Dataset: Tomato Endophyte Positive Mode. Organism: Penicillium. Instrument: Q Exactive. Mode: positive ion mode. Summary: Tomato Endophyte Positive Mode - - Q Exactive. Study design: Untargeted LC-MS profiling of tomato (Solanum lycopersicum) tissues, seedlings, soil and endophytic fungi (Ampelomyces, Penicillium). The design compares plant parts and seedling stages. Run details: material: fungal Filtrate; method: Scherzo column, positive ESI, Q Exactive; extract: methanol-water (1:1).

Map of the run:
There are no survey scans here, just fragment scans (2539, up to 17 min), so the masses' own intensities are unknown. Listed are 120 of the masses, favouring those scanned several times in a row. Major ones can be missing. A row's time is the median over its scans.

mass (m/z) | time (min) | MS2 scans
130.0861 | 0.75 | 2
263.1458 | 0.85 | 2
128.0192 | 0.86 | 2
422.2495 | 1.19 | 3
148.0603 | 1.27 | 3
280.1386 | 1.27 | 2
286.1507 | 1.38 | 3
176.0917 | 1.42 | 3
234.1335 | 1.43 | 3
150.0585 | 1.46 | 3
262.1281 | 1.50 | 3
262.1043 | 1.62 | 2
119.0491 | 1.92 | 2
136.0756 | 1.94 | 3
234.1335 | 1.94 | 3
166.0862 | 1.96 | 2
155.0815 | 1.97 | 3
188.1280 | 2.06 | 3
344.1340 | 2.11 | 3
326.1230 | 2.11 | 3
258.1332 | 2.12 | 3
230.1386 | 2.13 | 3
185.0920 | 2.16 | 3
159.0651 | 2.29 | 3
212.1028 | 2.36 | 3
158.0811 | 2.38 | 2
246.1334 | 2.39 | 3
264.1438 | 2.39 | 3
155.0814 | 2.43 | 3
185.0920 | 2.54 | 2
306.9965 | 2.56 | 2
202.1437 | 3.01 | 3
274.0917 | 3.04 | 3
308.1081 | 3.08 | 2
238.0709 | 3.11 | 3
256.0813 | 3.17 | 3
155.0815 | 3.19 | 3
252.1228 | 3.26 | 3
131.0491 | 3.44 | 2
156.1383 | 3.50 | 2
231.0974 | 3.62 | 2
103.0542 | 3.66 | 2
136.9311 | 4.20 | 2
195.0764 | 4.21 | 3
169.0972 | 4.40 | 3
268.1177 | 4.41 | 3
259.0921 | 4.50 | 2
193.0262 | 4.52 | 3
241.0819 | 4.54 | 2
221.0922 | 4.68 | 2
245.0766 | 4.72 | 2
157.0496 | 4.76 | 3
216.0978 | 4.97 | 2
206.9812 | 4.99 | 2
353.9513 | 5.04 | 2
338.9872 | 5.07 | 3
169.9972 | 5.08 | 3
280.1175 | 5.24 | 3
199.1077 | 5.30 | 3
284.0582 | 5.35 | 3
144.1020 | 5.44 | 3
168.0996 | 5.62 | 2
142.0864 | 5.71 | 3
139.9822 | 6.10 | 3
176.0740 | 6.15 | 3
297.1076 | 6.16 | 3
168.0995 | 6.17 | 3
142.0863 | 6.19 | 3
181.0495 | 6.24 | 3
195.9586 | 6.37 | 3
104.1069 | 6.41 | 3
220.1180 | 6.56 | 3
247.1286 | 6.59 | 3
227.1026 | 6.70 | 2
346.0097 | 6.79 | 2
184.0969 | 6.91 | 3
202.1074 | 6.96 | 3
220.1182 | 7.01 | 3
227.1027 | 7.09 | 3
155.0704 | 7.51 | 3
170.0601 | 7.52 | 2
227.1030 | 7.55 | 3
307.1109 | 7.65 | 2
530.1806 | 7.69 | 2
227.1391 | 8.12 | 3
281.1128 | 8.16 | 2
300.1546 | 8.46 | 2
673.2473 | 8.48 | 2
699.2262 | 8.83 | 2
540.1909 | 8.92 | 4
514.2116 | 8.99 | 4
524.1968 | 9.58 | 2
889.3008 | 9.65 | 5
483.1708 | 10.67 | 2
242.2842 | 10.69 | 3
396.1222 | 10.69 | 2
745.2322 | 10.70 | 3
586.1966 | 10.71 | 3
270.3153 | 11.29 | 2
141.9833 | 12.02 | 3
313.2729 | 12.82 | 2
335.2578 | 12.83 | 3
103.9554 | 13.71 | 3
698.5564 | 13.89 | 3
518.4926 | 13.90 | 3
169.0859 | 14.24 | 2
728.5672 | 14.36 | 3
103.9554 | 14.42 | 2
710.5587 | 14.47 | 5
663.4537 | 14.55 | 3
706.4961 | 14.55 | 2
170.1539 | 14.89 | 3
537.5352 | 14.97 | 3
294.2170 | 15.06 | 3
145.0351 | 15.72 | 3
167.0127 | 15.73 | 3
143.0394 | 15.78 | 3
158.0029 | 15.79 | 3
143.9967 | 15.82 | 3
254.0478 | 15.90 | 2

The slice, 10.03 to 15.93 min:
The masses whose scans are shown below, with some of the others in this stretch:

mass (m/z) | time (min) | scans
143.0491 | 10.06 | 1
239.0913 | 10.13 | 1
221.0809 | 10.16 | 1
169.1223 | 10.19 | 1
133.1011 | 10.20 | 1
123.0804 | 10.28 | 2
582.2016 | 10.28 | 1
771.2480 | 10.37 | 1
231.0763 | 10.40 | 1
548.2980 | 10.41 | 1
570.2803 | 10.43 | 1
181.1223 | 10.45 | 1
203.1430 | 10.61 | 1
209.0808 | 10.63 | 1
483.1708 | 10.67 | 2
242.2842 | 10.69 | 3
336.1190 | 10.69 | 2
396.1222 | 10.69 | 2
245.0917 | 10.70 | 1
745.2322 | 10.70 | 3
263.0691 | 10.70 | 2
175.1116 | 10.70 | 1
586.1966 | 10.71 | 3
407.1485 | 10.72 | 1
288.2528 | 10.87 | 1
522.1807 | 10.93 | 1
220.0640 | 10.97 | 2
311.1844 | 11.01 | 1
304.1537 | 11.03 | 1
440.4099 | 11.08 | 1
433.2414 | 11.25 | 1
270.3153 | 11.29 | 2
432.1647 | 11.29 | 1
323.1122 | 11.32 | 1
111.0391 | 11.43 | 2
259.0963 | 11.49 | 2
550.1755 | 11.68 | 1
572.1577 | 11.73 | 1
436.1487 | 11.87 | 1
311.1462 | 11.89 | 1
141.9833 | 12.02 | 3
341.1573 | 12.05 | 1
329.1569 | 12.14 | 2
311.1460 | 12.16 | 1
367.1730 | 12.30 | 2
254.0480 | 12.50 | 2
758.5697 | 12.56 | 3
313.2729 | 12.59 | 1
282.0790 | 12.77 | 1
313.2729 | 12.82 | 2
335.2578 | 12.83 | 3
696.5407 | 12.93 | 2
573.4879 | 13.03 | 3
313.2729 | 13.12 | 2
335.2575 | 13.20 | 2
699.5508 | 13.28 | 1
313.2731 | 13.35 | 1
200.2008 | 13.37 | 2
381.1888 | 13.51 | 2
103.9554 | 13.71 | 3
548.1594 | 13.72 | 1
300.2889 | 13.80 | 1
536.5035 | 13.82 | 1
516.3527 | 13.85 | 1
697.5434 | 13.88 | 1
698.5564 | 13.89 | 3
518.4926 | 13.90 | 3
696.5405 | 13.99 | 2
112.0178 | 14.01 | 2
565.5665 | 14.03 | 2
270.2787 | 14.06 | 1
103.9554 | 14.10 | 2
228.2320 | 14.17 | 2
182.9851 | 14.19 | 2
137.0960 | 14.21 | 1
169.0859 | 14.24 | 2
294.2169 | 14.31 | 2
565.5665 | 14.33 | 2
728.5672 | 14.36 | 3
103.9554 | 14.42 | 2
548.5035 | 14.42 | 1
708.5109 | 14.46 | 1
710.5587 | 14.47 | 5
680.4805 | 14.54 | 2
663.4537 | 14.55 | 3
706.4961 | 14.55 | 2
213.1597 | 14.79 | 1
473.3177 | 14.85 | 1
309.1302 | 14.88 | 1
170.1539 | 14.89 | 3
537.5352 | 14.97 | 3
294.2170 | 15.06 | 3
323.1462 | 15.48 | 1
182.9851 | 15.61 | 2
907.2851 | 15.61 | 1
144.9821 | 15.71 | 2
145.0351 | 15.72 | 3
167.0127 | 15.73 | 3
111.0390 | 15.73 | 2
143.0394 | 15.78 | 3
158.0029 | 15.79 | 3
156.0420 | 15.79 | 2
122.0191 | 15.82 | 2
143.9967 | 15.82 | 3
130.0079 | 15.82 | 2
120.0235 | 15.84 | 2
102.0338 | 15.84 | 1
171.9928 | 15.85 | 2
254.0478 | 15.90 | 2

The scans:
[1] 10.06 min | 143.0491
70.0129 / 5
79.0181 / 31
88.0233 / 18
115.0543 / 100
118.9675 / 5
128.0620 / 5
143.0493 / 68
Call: Ion formula C10H7O+; adduct and structure open. Confidence 0.94.
Annotated peaks:
  m/z 143.0493 C10H7O+ precursor
  m/z 115.0543 C9H7+ (CO lost)
  m/z 79.0181 C5H3O+ (C5H4 lost)

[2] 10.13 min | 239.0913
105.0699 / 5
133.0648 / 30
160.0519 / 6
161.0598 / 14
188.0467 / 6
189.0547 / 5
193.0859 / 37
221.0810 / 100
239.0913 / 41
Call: Ion C12H15O5+, likely [M+H]+ of C12H14O5; structure open. Confidence 0.98.
Annotated peaks:
  m/z 239.0913 C12H15O5+ precursor
  m/z 221.0810 C12H13O4+ (H2O lost)
  m/z 193.0859 C11H13O3+ (CH2O2 lost)
  m/z 189.0547 C11H9O3+
  m/z 161.0598 C10H9O2+ (C2H6O3 lost)
  m/z 133.0648 C9H9O+
  m/z 105.0699 C8H9+
Chance of each structure for C12H14O5 [M+H]+:
  COc1cc2c(c(O)c1OC)C(=O)OC(C)C2 17%
  COc1cc2c(c(OC)c1O)C(=O)OC(C)C2 (in silico) 7%
  none of these 76%

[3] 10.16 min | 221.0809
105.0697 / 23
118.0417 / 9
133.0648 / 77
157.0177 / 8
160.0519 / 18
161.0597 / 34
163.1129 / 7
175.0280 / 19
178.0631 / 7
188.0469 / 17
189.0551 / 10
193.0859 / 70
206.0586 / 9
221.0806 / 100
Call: Comes out with scan 2, and the two masses fit one molecule, C12H14O5, as [M+H]+ there and [M+H-H2O]+ here. That would make the ion C12H13O4+.
Annotated peaks:
  m/z 221.0806 C12H13O4+ precursor
  m/z 193.0859 C11H13O3+ (CO lost)
  m/z 189.0551 C11H9O3+ (CH4O lost)
  m/z 188.0469 C11H8O3+•
  m/z 161.0597 C10H9O2+ (C2H4O2 lost)
  m/z 160.0519 C10H8O2+•
  m/z 133.0648 C9H9O+ (C3H4O3 lost)
  m/z 118.0417 C8H6O+•
  m/z 105.0697 C8H9+

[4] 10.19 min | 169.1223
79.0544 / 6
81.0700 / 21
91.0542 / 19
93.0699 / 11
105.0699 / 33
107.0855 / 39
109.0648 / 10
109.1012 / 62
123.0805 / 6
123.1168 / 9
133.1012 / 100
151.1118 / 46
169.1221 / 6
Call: Ion C10H17O2+, likely [M+H]+ of C10H16O2; structure open. Confidence 0.93. Likely class: Lactones.
Annotated peaks:
  m/z 169.1221 C10H17O2+ precursor
  m/z 151.1118 C10H15O+ (H2O lost)
  m/z 133.1012 C10H13+ (2 H2O lost)
  m/z 123.1168 C9H15+ (CH2O2 lost)
  m/z 123.0805 C8H11O+ (C2H6O lost)
  m/z 109.1012 C8H13+ (C2H4O2 lost)
  m/z 109.0648 C7H9O+ (C3H8O lost)
  m/z 107.0855 C8H11+ (C2H6O2 lost)
  m/z 105.0699 C8H9+
  m/z 93.0699 C7H9+ (C3H8O2 lost)
  m/z 91.0542 C7H7+
  m/z 81.0700 C6H9+ (C4H8O2 lost)
  m/z 79.0544 C6H7+ (C4H10O2 lost)

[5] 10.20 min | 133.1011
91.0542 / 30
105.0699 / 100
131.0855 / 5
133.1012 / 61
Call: Elutes with scan 4, and together they fit one molecule, C10H16O2, as [M+H]+ there and [M+H-2H2O]+ here. The ion is then C10H13+.
Annotated peaks:
  m/z 133.1012 C10H13+ precursor
  m/z 105.0699 C8H9+ (C2H4 lost)
  m/z 91.0542 C7H7+ (C3H6 lost)

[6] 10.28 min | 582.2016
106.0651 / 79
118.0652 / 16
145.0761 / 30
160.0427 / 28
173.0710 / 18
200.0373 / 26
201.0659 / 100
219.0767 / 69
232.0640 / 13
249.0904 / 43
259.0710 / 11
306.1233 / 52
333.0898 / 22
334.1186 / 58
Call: Ion C28H32N5O7S+, likely [M+H]+ of C28H31N5O7S; structure open. Confidence 0.98. Likely class: Carboxylic acids and derivatives.
Annotated peaks:
  m/z 333.0898 C16H17N2O4S+
  m/z 232.0640 C9H14NO4S+
  m/z 219.0767 C11H11N2O3+
  m/z 200.0373 C8H10NO3S+
  m/z 173.0710 C10H9N2O+
  m/z 160.0427 C6H10NO2S+
  m/z 145.0761 C9H9N2+
  m/z 118.0652 C8H8N+
  m/z 106.0651 C7H8N+

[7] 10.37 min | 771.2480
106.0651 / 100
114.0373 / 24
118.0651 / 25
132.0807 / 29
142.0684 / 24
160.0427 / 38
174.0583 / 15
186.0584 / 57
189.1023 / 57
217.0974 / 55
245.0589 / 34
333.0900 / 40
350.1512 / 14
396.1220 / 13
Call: Small ions: 132.0807 C9H10N+, 118.0651 C8H8N+, 106.0651 C7H8N+. Formula: undetermined. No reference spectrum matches.

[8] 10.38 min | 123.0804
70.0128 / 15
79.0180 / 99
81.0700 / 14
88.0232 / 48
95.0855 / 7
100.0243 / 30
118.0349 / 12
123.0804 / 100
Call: Ion C8H11O+, likely [M+H]+ of C8H10O; structure open. Confidence 0.94.
Annotated peaks:
  m/z 123.0804 C8H11O+ precursor
  m/z 95.0855 C7H11+ (CO lost)
  m/z 81.0700 C6H9+ (C2H2O lost)
  m/z 79.0180 C5H3O+ (C3H8 lost)

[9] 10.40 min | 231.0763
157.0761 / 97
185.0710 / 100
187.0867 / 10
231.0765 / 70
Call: Ion C12H11N2O3+, likely [M+H]+ of C12H10N2O3; structure open. Confidence 0.84.
Annotated peaks:
  m/z 231.0765 C12H11N2O3+ precursor
  m/z 187.0867 C11H11N2O+ (CO2 lost)
  m/z 185.0710 C11H9N2O+ (CH2O2 lost)
  m/z 157.0761 C10H9N2+ (C2H2O3 lost)
Chance of each structure for C12H10N2O3 [M+H]+:
  O=C1NC(C(=O)O)Cc2c[nH]c3cccc1c23 9%
  O=C1NC(C(=O)O)Cc2c1[nH]c1ccccc21 9%
  none of these 82%

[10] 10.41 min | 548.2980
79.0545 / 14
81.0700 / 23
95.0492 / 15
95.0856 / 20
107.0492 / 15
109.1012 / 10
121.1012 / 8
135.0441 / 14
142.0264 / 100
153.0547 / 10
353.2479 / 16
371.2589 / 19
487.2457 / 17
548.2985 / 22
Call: Likely AKML D, CC1CCCC=CCCCCCCCCC(O)C(O)C2OC2C(OP(=O)(O)OCCN)CC=CC(=O)O1 (C26H46NO9P, [M+H]+). Confidence 0.73.
Annotated peaks:
  m/z 548.2985 C26H47NO9P+ precursor
  m/z 487.2457 C24H40O8P+ (C2H7NO lost)
  m/z 371.2589 C24H35O3+
  m/z 353.2479 C24H33O2+
  m/z 153.0547 C8H9O3+
  m/z 142.0264 C2H9NO4P+
  m/z 135.0441 C8H7O2+
  m/z 121.1012 C9H13+
  m/z 109.1012 C8H13+
  m/z 107.0492 C7H7O+
  m/z 95.0856 C7H11+
  m/z 95.0492 C6H7O+
  m/z 81.0700 C6H9+
  m/z 79.0545 C6H7+
Chance of each structure for C26H46NO9P [M+H]+:
  AKML D, CC1CCCC=CCCCCCCCCC(O)C(O)C2OC2C(OP(=O)(O)OCCN)CC=CC(=O)O1 73%
  none of these 27%

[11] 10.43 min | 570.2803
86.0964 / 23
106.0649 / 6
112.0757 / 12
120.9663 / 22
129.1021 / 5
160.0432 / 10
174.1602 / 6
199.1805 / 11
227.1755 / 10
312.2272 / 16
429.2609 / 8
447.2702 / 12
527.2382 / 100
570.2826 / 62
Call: Comes out with scan 10, and the two masses fit one molecule, C26H46NO9P, as [M+H]+ there and [M+Na]+ here. So this ion is probably C26H46NNaO9P+.
Annotated peaks:
  m/z 570.2826 C26H46NNaO9P+ precursor
  m/z 527.2382 C24H41NaO9P+ (C2H5N lost)
  m/z 429.2609 C24H38NaO5+
  m/z 112.0757 C6H10NO+
  m/z 106.0649 C7H8N+
  m/z 86.0964 C5H12N+
Chance of each structure for C26H46NO9P [M+Na]+:
  AKML D, CC1CCCC=CCCCCCCCCC(O)C(O)C2OC2C(OP(=O)(O)OCCN)CC=CC(=O)O1 43%
  none of these 57%

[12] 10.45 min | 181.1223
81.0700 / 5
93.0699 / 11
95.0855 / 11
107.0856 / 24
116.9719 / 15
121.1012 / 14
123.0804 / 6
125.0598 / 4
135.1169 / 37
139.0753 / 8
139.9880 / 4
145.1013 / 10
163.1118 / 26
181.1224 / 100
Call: [M+H]+, C11H16O2, CC1(C)CCCC2(C)OC(=O)C=C12, Dihydroactinidiolide [level 2].
Annotated peaks:
  m/z 181.1224 C11H17O2+ precursor
  m/z 163.1118 C11H15O+ (H2O lost)
  m/z 145.1013 C11H13+ (2 H2O lost)
  m/z 139.0753 C8H11O2+ (C3H6 lost)
  m/z 135.1169 C10H15+ (CH2O2 lost)
  m/z 125.0598 C7H9O2+ (C4H8 lost)
  m/z 123.0804 C8H11O+ (C3H6O lost)
  m/z 121.1012 C9H13+ (C2H4O2 lost)
  m/z 107.0856 C8H11+ (C3H6O2 lost)
  m/z 95.0855 C7H11+ (C4H6O2 lost)
  m/z 93.0699 C7H9+ (C4H8O2 lost)
  m/z 81.0700 C6H9+

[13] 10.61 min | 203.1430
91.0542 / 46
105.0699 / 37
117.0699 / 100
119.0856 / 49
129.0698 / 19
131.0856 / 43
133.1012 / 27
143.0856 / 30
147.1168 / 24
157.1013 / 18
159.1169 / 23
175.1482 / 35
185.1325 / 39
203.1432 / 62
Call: Ion formula C14H19O+; adduct and structure open. Confidence 1.00.
Annotated peaks:
  m/z 203.1432 C14H19O+ precursor
  m/z 185.1325 C14H17+ (H2O lost)
  m/z 175.1482 C13H19+ (CO lost)
  m/z 159.1169 C12H15+ (C2H4O lost)
  m/z 157.1013 C12H13+ (C2H6O lost)
  m/z 147.1168 C11H15+ (C3H4O lost)
  m/z 143.0856 C11H11+ (C3H8O lost)
  m/z 133.1012 C10H13+ (C4H6O lost)
  m/z 131.0856 C10H11+ (C4H8O lost)
  m/z 129.0698 C10H9+ (C4H10O lost)
  m/z 119.0856 C9H11+ (C5H8O lost)
  m/z 117.0699 C9H9+ (C5H10O lost)
  m/z 105.0699 C8H9+ (C6H10O lost)
  m/z 91.0542 C7H7+

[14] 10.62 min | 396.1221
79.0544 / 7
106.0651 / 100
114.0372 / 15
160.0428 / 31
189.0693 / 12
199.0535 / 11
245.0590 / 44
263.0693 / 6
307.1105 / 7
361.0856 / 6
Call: Ion C17H22N3O6S+, likely [M+H]+ of C17H21N3O6S; structure open. Confidence 0.99.
Annotated peaks:
  m/z 361.0856 C17H17N2O5S+ (H2O + NH3 lost)
  m/z 307.1105 C15H19N2O3S+ (C2H3NO3 lost)
  m/z 263.0693 C9H15N2O5S+
  m/z 245.0590 C9H13N2O4S+
  m/z 160.0428 C6H10NO2S+
  m/z 114.0372 C5H8NS+
  m/z 106.0651 C7H8N+
  m/z 79.0544 C6H7+
Chance of each structure for C17H21N3O6S [M+H]+:
  CC1(C)SC(C(NC(=O)C(N)c2ccccc2)C(=O)O)N(C=O)C1C(=O)O 20%
  CC1(C)SC(C(NC(=O)C(NC=O)c2ccccc2)C(=O)O)NC1C(=O)O (in silico) 6%
  none of these 74%

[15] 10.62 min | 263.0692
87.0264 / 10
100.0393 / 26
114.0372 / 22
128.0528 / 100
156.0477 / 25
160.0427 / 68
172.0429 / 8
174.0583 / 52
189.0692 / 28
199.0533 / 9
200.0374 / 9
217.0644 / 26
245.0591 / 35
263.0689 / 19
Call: Ion C9H15N2O5S+, likely [M+H]+ of C9H14N2O5S; structure open. Confidence 0.94.
Annotated peaks:
  m/z 263.0689 C9H15N2O5S+ precursor
  m/z 245.0591 C9H13N2O4S+ (H2O lost)
  m/z 217.0644 C8H13N2O3S+ (CH2O2 lost)
  m/z 200.0374 C8H10NO3S+ (CH5NO2 lost)
  m/z 199.0533 C8H11N2O2S+ (CH2O2 + H2O lost)
  m/z 189.0692 C7H13N2O2S+ (C2H2O3 lost)
  m/z 174.0583 C7H12NO2S+ (C2H3NO3 lost)
  m/z 172.0429 C7H10NO2S+ (C2H5NO3 lost)
  m/z 160.0427 C6H10NO2S+
  m/z 156.0477 C7H10NOS+
  m/z 128.0528 C6H10NS+
  m/z 114.0372 C5H8NS+
  m/z 100.0393 C4H6NO2+
  m/z 87.0264 C4H7S+
Chance of each structure for C9H14N2O5S [M+H]+:
  Penicilloic acid, CC1(C)SC(C(NC=O)C(=O)O)NC1C(=O)O 41%
  none of these 59%

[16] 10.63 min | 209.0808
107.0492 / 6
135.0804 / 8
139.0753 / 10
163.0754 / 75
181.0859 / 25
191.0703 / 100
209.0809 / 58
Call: Ion C11H13O4+, likely [M+H]+ of C11H12O4; structure open. Confidence 0.98.
Annotated peaks:
  m/z 209.0809 C11H13O4+ precursor
  m/z 191.0703 C11H11O3+ (H2O lost)
  m/z 181.0859 C10H13O3+ (CO lost)
  m/z 163.0754 C10H11O2+ (CH2O2 lost)
  m/z 139.0753 C8H11O2+ (C3H2O2 lost)
  m/z 135.0804 C9H11O+ (C2H2O3 lost)
  m/z 107.0492 C7H7O+
Chance of each structure for C11H12O4 [M+H]+:
  8-hydroxy-6-methoxy-7-methyl-3,4-dihydroisochromen-1-one, COc1cc2c(c(O)c1C)C(=O)OCC2 21%
  8-hydroxy-6-methoxy-5-methyl-3,4-dihydroisochromen-1-one, COc1cc(O)c2c(c1C)CCOC2=O 9%
  3-hydroxy-6-methoxy-4,5-dimethylphthalaldehyde, COc1c(C)c(C)c(O)c(C=O)c1C=O 3%
  none of these 67%

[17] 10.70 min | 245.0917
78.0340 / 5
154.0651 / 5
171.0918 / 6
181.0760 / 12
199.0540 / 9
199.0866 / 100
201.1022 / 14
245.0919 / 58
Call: Ion C13H13N2O3+, likely [M+H]+ of C13H12N2O3; structure open. Confidence 0.92.
Annotated peaks:
  m/z 245.0919 C13H13N2O3+ precursor
  m/z 201.1022 C12H13N2O+ (CO2 lost)
  m/z 199.0866 C12H11N2O+ (CH2O2 lost)
  m/z 181.0760 C12H9N2+ (CH2O2 + H2O lost)
  m/z 171.0918 C11H11N2+ (C2H2O3 lost)
  m/z 154.0651 C11H8N+ (C2H5NO3 lost)
  m/z 78.0340 C5H4N+

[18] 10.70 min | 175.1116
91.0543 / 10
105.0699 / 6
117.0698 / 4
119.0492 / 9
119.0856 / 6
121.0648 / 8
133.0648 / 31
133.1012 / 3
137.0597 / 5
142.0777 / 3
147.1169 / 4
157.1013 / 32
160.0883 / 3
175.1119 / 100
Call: Ion formula C12H15O+; adduct and structure open. Confidence 1.00.
Annotated peaks:
  m/z 175.1119 C12H15O+ precursor
  m/z 157.1013 C12H13+ (H2O lost)
  m/z 147.1169 C11H15+ (CO lost)
  m/z 142.0777 C11H10+•
  m/z 133.1012 C10H13+ (C2H2O lost)
  m/z 133.0648 C9H9O+ (C3H6 lost)
  m/z 121.0648 C8H9O+ (C4H6 lost)
  m/z 119.0856 C9H11+ (C3H4O lost)
  m/z 119.0492 C8H7O+ (C4H8 lost)
  m/z 117.0698 C9H9+ (C3H6O lost)
  m/z 105.0699 C8H9+ (C4H6O lost)
  m/z 91.0543 C7H7+ (C5H8O lost)

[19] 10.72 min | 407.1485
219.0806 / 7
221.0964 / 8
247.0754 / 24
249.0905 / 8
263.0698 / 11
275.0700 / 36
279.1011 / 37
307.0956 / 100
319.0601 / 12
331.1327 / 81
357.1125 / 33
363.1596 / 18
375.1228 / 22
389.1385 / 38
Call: Ion C24H23O6+, likely [M+H]+ of C24H22O6; structure open. Confidence 0.83.
Annotated peaks:
  m/z 389.1385 C24H21O5+ (H2O lost)
  m/z 375.1228 C23H19O5+ (CH4O lost)
  m/z 363.1596 C23H23O4+ (CO2 lost)
  m/z 357.1125 C23H17O4+
  m/z 331.1327 C22H19O3+ (C2H4O3 lost)
  m/z 319.0601 C19H11O5+ (C5H12O lost)
  m/z 307.0956 C19H15O4+
  m/z 279.1011 C18H15O3+
  m/z 275.0700 C18H11O3+
  m/z 263.0698 C17H11O3+
  m/z 249.0905 C17H13O2+
  m/z 247.0754 C17H11O2+
  m/z 221.0964 C16H13O+
  m/z 219.0806 C16H11O+
Chance of each structure for C24H24O7 [M+H-H2O]+:
  Butyrolactone I, COC(=O)C1(Cc2ccc(O)c(CC=C(C)C)c2)OC(=O)C(O)=C1c1ccc(O)cc1 12%
  none of these 88%

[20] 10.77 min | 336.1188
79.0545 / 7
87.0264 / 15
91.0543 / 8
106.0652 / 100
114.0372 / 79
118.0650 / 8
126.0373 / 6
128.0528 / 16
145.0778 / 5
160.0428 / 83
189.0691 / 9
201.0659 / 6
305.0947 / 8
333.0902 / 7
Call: Ion C16H19FN3O2S+; neutral C16H18FN3O2S, RDBE 9; structure open.
Annotated peaks:
  m/z 201.0659 C11H9N2O2+
  m/z 160.0428 C6H10NO2S+
  m/z 145.0778 C6H10FN2O+
  m/z 128.0528 C6H10NS+
  m/z 126.0373 C6H8NS+
  m/z 118.0650 C8H8N+
  m/z 114.0372 C5H8NS+
  m/z 106.0652 C7H8N+
  m/z 91.0543 C7H7+
  m/z 87.0264 C4H7S+

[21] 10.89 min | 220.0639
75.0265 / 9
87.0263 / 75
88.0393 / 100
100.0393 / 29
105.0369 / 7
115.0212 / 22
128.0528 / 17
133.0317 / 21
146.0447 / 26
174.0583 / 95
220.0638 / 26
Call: Ion C8H14NO4S+, likely [M+H]+ of C8H13NO4S; structure open. Confidence 0.96.
Annotated peaks:
  m/z 220.0638 C8H14NO4S+ precursor
  m/z 174.0583 C7H12NO2S+ (CH2O2 lost)
  m/z 146.0447 C5H8NO4+ (C3H6S lost)
  m/z 133.0317 C5H9O2S+ (C3H5NO2 lost)
  m/z 128.0528 C6H10NS+ (C2H4O4 lost)
  m/z 115.0212 C5H7OS+
  m/z 105.0369 C4H9OS+
  m/z 100.0393 C4H6NO2+
  m/z 88.0393 C3H6NO2+
  m/z 87.0263 C4H7S+
  m/z 75.0265 C3H7S+
Chance of each structure for C8H13NO4S [M+H]+:
  2,5,5-trimethyl-1,3-thiazolidine-2,4-dicarboxylic acid, CC1(C(=O)O)NC(C(=O)O)C(C)(C)S1 45%
  CC1(C)SC(CC(=O)O)NC1C(=O)O 6%
  none of these 49%

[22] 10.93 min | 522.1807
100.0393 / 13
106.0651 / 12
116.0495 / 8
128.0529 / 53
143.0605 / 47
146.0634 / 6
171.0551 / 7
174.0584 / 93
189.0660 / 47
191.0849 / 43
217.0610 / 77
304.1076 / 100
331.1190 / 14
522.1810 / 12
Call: Ion C26H28N5O5S+, likely [M+H]+ of C26H27N5O5S; structure open. Confidence 0.91.
Annotated peaks:
  m/z 522.1810 C26H28N5O5S+ precursor
  m/z 331.1190 C19H15N4O2+
  m/z 189.0660 C10H9N2O2+
  m/z 174.0584 C7H12NO2S+
  m/z 146.0634 C6H12NOS+
  m/z 143.0605 C9H7N2+
  m/z 128.0529 C6H10NS+
  m/z 116.0495 C8H6N+
  m/z 106.0651 C7H8N+
  m/z 100.0393 C4H6NO2+

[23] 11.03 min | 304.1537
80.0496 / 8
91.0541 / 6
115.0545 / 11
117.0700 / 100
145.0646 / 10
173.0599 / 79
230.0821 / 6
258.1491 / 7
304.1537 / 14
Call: Ion formula C17H22NO4+; adduct and structure open. Confidence 1.00.
Annotated peaks:
  m/z 304.1537 C17H22NO4+ precursor
  m/z 258.1491 C16H20NO2+ (CH2O2 lost)
  m/z 230.0821 C13H12NO3+ (C4H10O lost)
  m/z 173.0599 C11H9O2+
  m/z 145.0646 C10H9O+
  m/z 117.0700 C9H9+
  m/z 115.0545 C9H7+
  m/z 91.0541 C7H7+
  m/z 80.0496 C5H6N+

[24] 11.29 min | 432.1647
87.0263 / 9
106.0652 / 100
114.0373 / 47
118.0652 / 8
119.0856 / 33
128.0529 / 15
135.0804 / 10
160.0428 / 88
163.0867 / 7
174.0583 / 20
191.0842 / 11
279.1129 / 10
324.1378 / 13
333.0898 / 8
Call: Ion formula C22H26NO8+; adduct and structure open. A better scan would help confirm this. Much of the strong signal is not assigned to this ion.

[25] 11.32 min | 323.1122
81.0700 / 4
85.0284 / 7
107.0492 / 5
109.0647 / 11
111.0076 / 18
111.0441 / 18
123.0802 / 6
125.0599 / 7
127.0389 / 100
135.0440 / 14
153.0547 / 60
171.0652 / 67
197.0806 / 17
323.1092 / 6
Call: Ion C16H19O7+, likely [M+H]+ of C16H18O7; structure open. Confidence 0.87.
Annotated peaks:
  m/z 323.1092 C16H19O7+ precursor
  m/z 197.0806 C10H13O4+
  m/z 171.0652 C8H11O4+
  m/z 153.0547 C8H9O3+
  m/z 135.0440 C8H7O2+
  m/z 127.0389 C6H7O3+
  m/z 125.0599 C7H9O2+
  m/z 123.0802 C8H11O+
  m/z 111.0441 C6H7O2+
  m/z 111.0076 C5H3O3+
  m/z 109.0647 C7H9O+
  m/z 107.0492 C7H7O+
  m/z 85.0284 C4H5O2+
  m/z 81.0700 C6H9+
Chance of each structure for C16H18O7 [M+H]+:
  Oc1cc(O)cc(OCCOCCOc2cc(O)cc(O)c2)c1 6%
  Cc1cc(OCCOCCOc2cc(C)oc(=O)c2)cc(=O)o1 5%
  none of these 89%

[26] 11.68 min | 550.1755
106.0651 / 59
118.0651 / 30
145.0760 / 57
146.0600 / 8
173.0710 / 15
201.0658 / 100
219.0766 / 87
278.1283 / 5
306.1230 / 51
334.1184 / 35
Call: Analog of Apalcillin (CC1(C)SC2C(NC(=O)C(NC(=O)c3c[nH]c4cccnc4c3=O)c3ccccc3)C(=O)N2C1C(=O)O); mass difference +28.0313, +C2H4. Formula C27H27N5O6S, [M+H]+. The link is tentative.
Annotated peaks:
  m/z 219.0766 C11H11N2O3+
  m/z 173.0710 C10H9N2O+
  m/z 145.0760 C9H9N2+
  m/z 106.0651 C7H8N+

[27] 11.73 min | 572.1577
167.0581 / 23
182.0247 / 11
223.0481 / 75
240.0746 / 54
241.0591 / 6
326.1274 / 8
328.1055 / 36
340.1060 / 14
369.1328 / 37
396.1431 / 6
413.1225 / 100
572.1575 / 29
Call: Appears at about the same time as scan 26, and the two masses fit one molecule, C27H27N5O6S, as [M+H]+ there and [M+Na]+ here. That would make the ion C27H27N5NaO6S+.
Annotated peaks:
  m/z 572.1575 C27H27N5NaO6S+ precursor
  m/z 413.1225 C21H18N4NaO4+
  m/z 241.0591 C11H10N2NaO3+
  m/z 240.0746 C11H11N3NaO2+
  m/z 167.0581 C9H8N2Na+

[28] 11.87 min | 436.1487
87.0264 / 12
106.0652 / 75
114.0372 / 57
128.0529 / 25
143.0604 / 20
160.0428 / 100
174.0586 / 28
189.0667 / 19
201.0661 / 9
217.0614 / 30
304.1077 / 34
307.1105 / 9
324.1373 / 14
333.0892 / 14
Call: Neutral losses: C5H8O4 to 304.1077. Small ions: 143.0604 C9H7N2+, 106.0652 C7H8N+. Formula: undetermined. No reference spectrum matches.

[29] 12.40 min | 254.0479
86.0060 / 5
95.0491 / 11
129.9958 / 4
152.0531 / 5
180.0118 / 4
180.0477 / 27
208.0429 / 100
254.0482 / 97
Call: Ion C11H12NO4S+, likely [M+H]+ of C11H11NO4S; structure open. Confidence 0.84.
Annotated peaks:
  m/z 254.0482 C11H12NO4S+ precursor
  m/z 208.0429 C10H10NO2S+ (CH2O2 lost)
  m/z 180.0477 C9H10NOS+ (C2H2O3 lost)
  m/z 180.0118 C8H6NO2S+ (C3H6O2 lost)
  m/z 152.0531 C8H10NS+
  m/z 129.9958 C4H4NO2S+
  m/z 95.0491 C6H7O+
  m/z 86.0060 C3H4NS+

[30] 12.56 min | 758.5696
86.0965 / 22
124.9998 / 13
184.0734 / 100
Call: Level 3: PC 34:2 | C42H80NO8P | [M+H]+. Only the total of carbons and double bonds is known.
Annotated peaks:
  m/z 184.0734 C5H15NO4P+
  m/z 124.9998 C2H6O4P+
  m/z 86.0965 C5H12N+

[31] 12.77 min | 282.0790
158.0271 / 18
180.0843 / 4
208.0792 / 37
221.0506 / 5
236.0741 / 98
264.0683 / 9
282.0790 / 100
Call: Best ion formula, uncertain: C13H16NO4S+. Confidence 0.78.
Annotated peaks:
  m/z 282.0790 C13H16NO4S+ precursor
  m/z 264.0683 C13H14NO3S+ (H2O lost)
  m/z 236.0741 C12H14NO2S+ (CH2O2 lost)
  m/z 208.0792 C11H14NOS+ (C2H2O3 lost)
  m/z 180.0843 C10H14NS+
  m/z 158.0271 C6H8NO2S+

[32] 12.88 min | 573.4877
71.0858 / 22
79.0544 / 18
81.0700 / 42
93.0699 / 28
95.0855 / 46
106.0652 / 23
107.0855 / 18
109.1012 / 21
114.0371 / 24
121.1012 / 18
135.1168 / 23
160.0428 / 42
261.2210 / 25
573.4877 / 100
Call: Best ion formula, uncertain: C37H65O4+. Confidence 0.56.
Annotated peaks:
  m/z 573.4877 C37H65O4+ precursor
  m/z 261.2210 C18H29O+
  m/z 135.1168 C10H15+
  m/z 121.1012 C9H13+
  m/z 109.1012 C8H13+
  m/z 107.0855 C8H11+
  m/z 95.0855 C7H11+
  m/z 93.0699 C7H9+
  m/z 81.0700 C6H9+
  m/z 79.0544 C6H7+
  m/z 71.0858 C5H11+

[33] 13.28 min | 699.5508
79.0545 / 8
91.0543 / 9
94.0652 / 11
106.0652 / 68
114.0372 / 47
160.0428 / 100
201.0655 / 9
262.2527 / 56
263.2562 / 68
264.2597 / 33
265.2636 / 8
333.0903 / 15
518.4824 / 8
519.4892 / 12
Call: Neutral losses: C6H12O6 to 519.4892. Small ions: 106.0652 C7H8N+, 94.0652 C6H8N+, 91.0543 C7H7+, 79.0545 C6H7+. Formula: undetermined. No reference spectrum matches.

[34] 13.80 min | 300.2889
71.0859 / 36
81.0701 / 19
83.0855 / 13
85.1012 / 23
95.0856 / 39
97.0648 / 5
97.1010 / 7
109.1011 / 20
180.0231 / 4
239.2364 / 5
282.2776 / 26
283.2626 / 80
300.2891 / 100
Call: Ion formula C18H38NO2+; adduct and structure open. Confidence 1.00.
Annotated peaks:
  m/z 300.2891 C18H38NO2+ precursor
  m/z 283.2626 C18H35O2+ (NH3 lost)
  m/z 239.2364 C16H31O+ (C2H7NO lost)
  m/z 109.1011 C8H13+
  m/z 97.1010 C7H13+
  m/z 97.0648 C6H9O+
  m/z 95.0856 C7H11+
  m/z 85.1012 C6H13+
  m/z 83.0855 C6H11+
  m/z 81.0701 C6H9+
  m/z 71.0859 C5H11+

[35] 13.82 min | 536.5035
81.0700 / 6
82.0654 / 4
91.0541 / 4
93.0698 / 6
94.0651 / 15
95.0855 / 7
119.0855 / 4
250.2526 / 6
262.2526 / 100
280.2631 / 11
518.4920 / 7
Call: Ion C34H66NO3+, likely [M+H]+ of C34H65NO3; structure open. Confidence 0.99.
Annotated peaks:
  m/z 518.4920 C34H64NO2+ (H2O lost)
  m/z 280.2631 C18H34NO+
  m/z 262.2526 C18H32N+
  m/z 250.2526 C17H32N+
  m/z 119.0855 C9H11+
  m/z 95.0855 C7H11+
  m/z 94.0651 C6H8N+
  m/z 93.0698 C7H9+
  m/z 91.0541 C7H7+
  m/z 82.0654 C5H8N+
  m/z 81.0700 C6H9+

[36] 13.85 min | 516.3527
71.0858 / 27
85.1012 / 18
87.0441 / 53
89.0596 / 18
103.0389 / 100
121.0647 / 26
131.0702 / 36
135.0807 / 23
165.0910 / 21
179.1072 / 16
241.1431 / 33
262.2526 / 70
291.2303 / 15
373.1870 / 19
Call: Ion formula C27H50NO8+; adduct and structure open. Confidence 0.99.
Annotated peaks:
  m/z 373.1870 C18H29O8+
  m/z 262.2526 C18H32N+
  m/z 241.1431 C13H21O4+
  m/z 179.1072 C11H15O2+
  m/z 165.0910 C10H13O2+
  m/z 135.0807 C9H11O+
  m/z 131.0702 C6H11O3+
  m/z 121.0647 C8H9O+
  m/z 103.0389 C4H7O3+
  m/z 87.0441 C4H7O2+
  m/z 85.1012 C6H13+
  m/z 71.0858 C5H11+

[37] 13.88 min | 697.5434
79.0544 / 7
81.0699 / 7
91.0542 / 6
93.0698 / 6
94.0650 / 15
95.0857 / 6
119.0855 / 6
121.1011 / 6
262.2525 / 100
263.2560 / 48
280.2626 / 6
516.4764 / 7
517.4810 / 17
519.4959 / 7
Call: Likely the lipid HexCer 34:3;O2 (C40H73NO8, [M+H]+). The selected precursor is its M+1 isotope peak. Confidence 0.86.

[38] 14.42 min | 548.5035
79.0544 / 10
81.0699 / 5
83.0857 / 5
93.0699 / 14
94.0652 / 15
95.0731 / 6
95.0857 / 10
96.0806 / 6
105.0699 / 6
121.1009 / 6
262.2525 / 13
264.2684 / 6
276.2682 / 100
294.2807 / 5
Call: Ion C35H66NO3+, likely [M+H]+ of C35H65NO3; structure open. Confidence 0.94.
Annotated peaks:
  m/z 276.2682 C19H34N+
  m/z 264.2684 C18H34N+
  m/z 262.2525 C18H32N+
  m/z 121.1009 C9H13+
  m/z 105.0699 C8H9+
  m/z 96.0806 C6H10N+
  m/z 95.0857 C7H11+
  m/z 94.0652 C6H8N+
  m/z 93.0699 C7H9+
  m/z 83.0857 C6H11+
  m/z 81.0699 C6H9+
  m/z 79.0544 C6H7+

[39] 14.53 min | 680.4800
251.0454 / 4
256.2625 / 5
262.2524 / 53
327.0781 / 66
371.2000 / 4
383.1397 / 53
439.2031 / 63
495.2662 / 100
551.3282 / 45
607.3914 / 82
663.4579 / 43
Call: Ion formula C42H67NO4P+; adduct and structure open. Confidence 0.94.
Annotated peaks:
  m/z 607.3914 C38H56O4P+ (C4H11N lost)
  m/z 551.3282 C34H48O4P+
  m/z 495.2662 C30H40O4P+
  m/z 439.2031 C26H32O4P+
  m/z 383.1397 C22H24O4P+
  m/z 327.0781 C18H16O4P+
  m/z 262.2524 C18H32N+

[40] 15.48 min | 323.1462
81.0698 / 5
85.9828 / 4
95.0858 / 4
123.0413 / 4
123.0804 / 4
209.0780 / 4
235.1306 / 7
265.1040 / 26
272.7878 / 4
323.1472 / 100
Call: Ion C15H24NaO6+, likely [M+Na]+ of C15H24O6; structure open. Confidence 0.93.
Annotated peaks:
  m/z 323.1472 C15H24NaO6+ precursor
  m/z 265.1040 C12H18NaO5+ (C3H6O lost)
  m/z 235.1306 C12H20NaO3+ (C3H4O3 lost)
  m/z 209.0780 C9H14NaO4+
  m/z 123.0804 C8H11O+
  m/z 123.0413 C5H8NaO2+
  m/z 95.0858 C7H11+
  m/z 81.0698 C6H9+
Chance of each structure for C15H24O6 [M+Na]+:
  C=CCOC1C(C2COC(C)(C)O2)OC2OC(C)(C)OC21 6%
  C=CCC1(O)C(C2COC(C)(C)O2)OC2OC(C)(C)OC21 6%
  C=CC1(O)C2OC(C)(C)OC2OC1(C)C1COC(C)(C)O1 3%
  none of these 85%

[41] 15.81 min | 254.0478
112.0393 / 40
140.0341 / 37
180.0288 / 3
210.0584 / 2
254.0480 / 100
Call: Best formula C11H11NO4S as [M+H]+; not identified further.
Annotated peaks:
  m/z 254.0480 C11H12NO4S+ precursor
  m/z 210.0584 C10H12NO2S+ (CO2 lost)
  m/z 180.0288 C8H6NO4+ (C3H6S lost)
  m/z 140.0341 C6H6NO3+
  m/z 112.0393 C5H6NO2+

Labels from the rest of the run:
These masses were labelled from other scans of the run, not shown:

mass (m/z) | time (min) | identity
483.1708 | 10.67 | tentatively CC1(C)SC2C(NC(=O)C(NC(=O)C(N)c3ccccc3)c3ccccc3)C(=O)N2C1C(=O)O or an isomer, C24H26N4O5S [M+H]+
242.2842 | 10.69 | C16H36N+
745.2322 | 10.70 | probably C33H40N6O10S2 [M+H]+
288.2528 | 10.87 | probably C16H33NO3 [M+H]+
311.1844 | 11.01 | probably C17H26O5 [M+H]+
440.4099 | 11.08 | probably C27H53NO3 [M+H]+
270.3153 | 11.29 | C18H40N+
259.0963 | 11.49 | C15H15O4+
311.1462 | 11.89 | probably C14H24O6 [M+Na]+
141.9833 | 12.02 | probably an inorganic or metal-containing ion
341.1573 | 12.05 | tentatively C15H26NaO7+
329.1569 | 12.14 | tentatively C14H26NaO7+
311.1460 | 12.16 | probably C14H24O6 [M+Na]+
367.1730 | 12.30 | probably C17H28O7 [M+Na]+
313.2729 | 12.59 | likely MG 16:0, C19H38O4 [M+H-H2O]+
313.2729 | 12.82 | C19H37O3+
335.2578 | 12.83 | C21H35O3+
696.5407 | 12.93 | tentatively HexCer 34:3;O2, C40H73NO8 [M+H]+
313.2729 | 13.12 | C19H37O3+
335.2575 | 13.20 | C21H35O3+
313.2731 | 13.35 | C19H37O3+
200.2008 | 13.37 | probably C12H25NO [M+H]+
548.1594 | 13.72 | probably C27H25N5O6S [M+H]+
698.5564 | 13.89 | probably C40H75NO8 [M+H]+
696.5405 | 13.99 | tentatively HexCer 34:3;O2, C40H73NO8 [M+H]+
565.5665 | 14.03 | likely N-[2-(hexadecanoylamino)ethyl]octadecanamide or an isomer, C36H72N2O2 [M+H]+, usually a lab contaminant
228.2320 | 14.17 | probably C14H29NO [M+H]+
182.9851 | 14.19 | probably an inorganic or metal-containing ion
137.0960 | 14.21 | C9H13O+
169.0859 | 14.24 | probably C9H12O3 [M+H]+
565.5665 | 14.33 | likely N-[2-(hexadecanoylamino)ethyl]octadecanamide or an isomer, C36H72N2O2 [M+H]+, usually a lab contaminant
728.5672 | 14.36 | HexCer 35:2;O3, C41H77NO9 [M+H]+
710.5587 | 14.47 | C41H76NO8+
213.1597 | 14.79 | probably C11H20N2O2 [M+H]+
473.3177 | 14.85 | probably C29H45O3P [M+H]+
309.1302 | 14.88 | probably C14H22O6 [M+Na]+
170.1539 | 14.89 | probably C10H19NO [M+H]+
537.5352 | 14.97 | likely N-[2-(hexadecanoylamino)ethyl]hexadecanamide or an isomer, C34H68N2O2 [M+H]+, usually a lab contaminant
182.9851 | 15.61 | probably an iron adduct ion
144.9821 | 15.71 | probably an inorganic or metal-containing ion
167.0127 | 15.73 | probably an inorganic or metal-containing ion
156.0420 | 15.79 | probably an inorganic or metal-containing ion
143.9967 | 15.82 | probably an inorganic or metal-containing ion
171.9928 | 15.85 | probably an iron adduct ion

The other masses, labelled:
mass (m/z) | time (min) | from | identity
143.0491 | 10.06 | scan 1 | C10H7O+
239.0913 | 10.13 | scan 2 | probably C12H14O5 [M+H]+
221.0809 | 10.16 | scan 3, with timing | probably [M+H-H2O]+ of the molecule that gives 239.0913 (C12H14O5)
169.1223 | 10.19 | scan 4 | probably C10H16O2 [M+H]+
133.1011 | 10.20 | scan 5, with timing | probably [M+H-2H2O]+ of the molecule that gives 169.1223 (C10H16O2)
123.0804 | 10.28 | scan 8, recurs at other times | probably C8H10O [M+H]+ (perhaps background, or a peak's tail)
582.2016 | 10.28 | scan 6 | probably C28H31N5O7S [M+H]+
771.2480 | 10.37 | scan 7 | unassigned
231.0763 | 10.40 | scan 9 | probably C12H10N2O3 [M+H]+
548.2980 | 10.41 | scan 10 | likely AKML D, C26H46NO9P [M+H]+
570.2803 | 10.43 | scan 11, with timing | probably [M+Na]+ of the molecule that gives 548.2980 (likely AKML D)
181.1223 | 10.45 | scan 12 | putatively Dihydroactinidiolide, C11H16O2 [M+H]+
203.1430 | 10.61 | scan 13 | C14H19O+
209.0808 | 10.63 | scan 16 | probably C11H12O4 [M+H]+
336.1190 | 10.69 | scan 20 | C16H19FN3O2S+
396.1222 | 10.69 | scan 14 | probably C17H21N3O6S [M+H]+
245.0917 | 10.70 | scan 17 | probably C13H12N2O3 [M+H]+
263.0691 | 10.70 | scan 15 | probably C9H14N2O5S [M+H]+
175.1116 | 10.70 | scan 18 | C12H15O+
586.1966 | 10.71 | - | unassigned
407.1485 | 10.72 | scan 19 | probably C24H22O6 [M+H]+
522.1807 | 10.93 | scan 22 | probably C26H27N5O5S [M+H]+
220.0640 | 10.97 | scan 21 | probably C8H13NO4S [M+H]+
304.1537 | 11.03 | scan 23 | C17H22NO4+
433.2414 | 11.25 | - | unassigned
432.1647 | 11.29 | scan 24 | probably C22H26NO8+ (the spectrum may be mixed)
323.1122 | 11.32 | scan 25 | probably C16H18O7 [M+H]+
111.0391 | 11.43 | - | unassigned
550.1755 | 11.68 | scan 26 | probably C27H27N5O6S [M+H]+
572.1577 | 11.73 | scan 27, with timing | probably [M+Na]+ of the molecule that gives 550.1755 (C27H27N5O6S)
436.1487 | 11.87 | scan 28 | unassigned
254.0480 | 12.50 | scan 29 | probably C11H11NO4S [M+H]+
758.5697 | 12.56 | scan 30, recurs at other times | PC 34:2, C42H80NO8P [M+H]+ (perhaps background, or a peak's tail)
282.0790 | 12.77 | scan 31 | tentatively C13H16NO4S+
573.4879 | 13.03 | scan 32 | tentatively C37H65O4+
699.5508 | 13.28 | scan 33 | unassigned
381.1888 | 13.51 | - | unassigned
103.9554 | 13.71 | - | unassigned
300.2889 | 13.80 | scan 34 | C18H38NO2+
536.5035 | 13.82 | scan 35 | probably C34H65NO3 [M+H]+
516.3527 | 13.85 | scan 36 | C27H50NO8+
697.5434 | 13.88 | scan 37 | perhaps an isotope peak of C40H74NO8+
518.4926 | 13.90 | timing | probably [M+H-H2O]+ of the molecule that gives 536.5035 (C34H65NO3)
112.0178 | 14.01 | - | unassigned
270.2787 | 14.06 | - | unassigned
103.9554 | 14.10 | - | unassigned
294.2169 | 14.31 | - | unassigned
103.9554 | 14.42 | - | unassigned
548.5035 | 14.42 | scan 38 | probably C35H65NO3 [M+H]+
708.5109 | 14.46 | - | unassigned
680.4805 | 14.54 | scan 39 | C42H67NO4P+
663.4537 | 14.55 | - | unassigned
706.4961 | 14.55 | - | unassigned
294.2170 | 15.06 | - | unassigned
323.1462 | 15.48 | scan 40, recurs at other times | probably C15H24O6 [M+Na]+ (perhaps background, or a peak's tail)
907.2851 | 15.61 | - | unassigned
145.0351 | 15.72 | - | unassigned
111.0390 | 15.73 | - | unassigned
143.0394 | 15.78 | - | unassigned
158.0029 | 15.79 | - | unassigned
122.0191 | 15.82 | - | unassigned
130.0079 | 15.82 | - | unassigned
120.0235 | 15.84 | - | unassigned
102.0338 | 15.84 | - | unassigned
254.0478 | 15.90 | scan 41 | probably C11H11NO4S [M+H]+

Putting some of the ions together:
- At 10.13 min, 2 masses probably come from one molecule, C12H14O5: 239.0913 [M+H]+ and 221.0809 [M+H-H2O]+.
- At 10.19 min, 2 masses probably come from one molecule, C10H16O2: 169.1223 [M+H]+ and 133.1011 [M+H-2H2O]+.
- At 10.41 min, 2 masses probably come from one molecule, likely AKML D (C26H46NO9P): 548.2980 [M+H]+ and 570.2803 [M+Na]+.
- At 11.68 min, 2 masses probably come from one molecule, C27H27N5O6S: 550.1755 [M+H]+ and 572.1577 [M+Na]+.
- At 13.82 min, 2 masses probably come from one molecule, C34H65NO3: 536.5035 [M+H]+ and 518.4926 [M+H-H2O]+.